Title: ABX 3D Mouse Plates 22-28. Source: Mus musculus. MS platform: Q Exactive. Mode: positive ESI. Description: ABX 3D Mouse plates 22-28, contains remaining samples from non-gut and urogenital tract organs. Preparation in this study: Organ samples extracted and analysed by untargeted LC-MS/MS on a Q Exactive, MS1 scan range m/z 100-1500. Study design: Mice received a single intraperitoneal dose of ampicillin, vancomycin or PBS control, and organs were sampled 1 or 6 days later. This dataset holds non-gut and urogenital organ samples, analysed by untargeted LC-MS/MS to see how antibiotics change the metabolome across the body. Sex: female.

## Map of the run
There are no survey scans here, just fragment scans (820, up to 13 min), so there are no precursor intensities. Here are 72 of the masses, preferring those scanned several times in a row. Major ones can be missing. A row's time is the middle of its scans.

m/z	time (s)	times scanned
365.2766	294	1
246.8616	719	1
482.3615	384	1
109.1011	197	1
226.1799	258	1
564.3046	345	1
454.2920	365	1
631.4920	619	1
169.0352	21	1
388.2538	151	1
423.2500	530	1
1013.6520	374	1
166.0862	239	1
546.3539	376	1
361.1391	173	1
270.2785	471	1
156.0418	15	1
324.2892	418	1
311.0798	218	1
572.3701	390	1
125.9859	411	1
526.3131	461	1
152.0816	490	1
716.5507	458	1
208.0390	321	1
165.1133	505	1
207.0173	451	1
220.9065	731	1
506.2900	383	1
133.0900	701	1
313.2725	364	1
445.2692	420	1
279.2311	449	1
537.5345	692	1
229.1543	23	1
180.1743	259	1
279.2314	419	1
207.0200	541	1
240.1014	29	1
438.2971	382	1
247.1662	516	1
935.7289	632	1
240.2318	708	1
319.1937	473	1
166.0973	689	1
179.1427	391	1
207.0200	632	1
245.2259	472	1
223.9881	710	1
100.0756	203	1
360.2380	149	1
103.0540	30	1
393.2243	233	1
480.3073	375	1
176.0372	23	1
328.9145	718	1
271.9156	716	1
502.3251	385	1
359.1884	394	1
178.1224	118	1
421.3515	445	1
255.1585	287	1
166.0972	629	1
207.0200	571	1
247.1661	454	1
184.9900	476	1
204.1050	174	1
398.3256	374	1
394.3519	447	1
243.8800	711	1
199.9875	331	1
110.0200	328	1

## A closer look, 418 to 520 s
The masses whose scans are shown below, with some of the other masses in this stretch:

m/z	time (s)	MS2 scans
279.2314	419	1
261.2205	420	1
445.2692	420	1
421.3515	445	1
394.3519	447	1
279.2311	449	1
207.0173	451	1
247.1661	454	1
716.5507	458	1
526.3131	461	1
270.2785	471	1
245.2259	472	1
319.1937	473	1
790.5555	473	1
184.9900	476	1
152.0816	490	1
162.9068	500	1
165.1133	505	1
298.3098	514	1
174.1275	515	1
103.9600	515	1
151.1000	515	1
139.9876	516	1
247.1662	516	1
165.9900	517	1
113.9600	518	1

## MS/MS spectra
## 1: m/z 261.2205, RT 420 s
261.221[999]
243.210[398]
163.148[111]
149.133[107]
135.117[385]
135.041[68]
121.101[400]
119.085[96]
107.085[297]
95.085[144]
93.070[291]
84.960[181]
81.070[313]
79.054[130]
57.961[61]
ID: Ion formula C18H29O+; adduct and structure open. (p = 1.00).
Peaks: m/z 79.054 C6H7+; m/z 81.070 C6H9+; m/z 93.070 C7H9+; m/z 95.085 C7H11+; m/z 107.085 C8H11+; m/z 119.085 C9H11+; m/z 121.101 C9H13+; m/z 135.117 C10H15+; m/z 149.133 C11H17+; m/z 163.148 C12H19+ (loss of C6H10O); m/z 243.210 C18H27+ (loss of H2O); m/z 261.221 C18H29O+ precursor

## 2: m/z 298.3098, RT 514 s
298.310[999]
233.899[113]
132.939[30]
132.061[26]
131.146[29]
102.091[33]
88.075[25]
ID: Likely formula C19H39NO ([M+H]+, ion C19H40NO+).

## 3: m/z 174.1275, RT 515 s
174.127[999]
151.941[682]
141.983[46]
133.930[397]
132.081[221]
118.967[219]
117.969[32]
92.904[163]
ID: Ion formula C12H16N+; adduct and structure open. A better scan would help confirm this.

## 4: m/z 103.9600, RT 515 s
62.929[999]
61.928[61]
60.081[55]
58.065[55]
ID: Reads as inorganic or metal-containing ion. A better scan would help confirm this. (p = 0.78)

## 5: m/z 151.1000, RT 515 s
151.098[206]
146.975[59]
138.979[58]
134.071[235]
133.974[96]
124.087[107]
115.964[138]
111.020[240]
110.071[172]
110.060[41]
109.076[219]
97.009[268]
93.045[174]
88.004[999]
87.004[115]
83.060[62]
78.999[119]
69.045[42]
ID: Likely formula C7H10N4 ([M+H]+, ion C7H11N4+).

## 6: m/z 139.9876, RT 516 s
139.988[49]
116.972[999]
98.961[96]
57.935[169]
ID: Reads as inorganic or metal-containing ion. (p = 0.80)

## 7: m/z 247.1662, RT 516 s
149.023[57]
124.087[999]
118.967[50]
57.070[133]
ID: Tentative composition C12H19N6+. (p = 0.81).
Peaks: m/z 57.070 C4H9+; m/z 124.087 C6H10N3+

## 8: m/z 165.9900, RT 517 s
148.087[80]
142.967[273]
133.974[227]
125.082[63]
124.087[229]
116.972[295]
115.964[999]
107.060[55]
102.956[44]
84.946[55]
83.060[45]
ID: Reads as inorganic or metal-containing ion. (p = 0.80)

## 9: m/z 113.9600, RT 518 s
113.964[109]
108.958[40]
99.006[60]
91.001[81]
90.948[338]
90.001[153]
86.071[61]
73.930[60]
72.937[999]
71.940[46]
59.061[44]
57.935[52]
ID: Reads as inorganic or metal-containing ion. A better scan would help confirm this. (p = 0.78)

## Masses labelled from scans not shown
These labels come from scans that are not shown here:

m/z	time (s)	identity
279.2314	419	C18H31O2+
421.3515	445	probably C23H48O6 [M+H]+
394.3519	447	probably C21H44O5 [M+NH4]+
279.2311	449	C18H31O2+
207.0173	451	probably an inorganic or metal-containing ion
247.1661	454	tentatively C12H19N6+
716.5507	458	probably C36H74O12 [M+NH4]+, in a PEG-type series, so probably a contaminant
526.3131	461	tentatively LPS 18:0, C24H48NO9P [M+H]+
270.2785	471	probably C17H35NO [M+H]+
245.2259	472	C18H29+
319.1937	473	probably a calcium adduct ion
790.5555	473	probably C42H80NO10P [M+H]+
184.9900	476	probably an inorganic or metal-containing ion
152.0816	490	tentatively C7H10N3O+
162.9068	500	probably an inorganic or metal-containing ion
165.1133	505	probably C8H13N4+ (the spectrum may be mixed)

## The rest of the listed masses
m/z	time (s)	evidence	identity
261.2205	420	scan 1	C18H29O+
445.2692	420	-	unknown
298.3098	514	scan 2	probably C19H39NO [M+H]+
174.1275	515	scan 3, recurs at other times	probably C12H16N+ (perhaps background, or a peak's tail)
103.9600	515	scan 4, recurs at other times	probably an inorganic or metal-containing ion (perhaps background, or a peak's tail)
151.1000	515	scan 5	probably C7H10N4 [M+H]+
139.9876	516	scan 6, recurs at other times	probably an inorganic or metal-containing ion (perhaps background, or a peak's tail)
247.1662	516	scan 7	tentatively C12H19N6+
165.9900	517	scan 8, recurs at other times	probably an inorganic or metal-containing ion (perhaps background, or a peak's tail)
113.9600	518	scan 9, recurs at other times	probably an inorganic or metal-containing ion (perhaps background, or a peak's tail)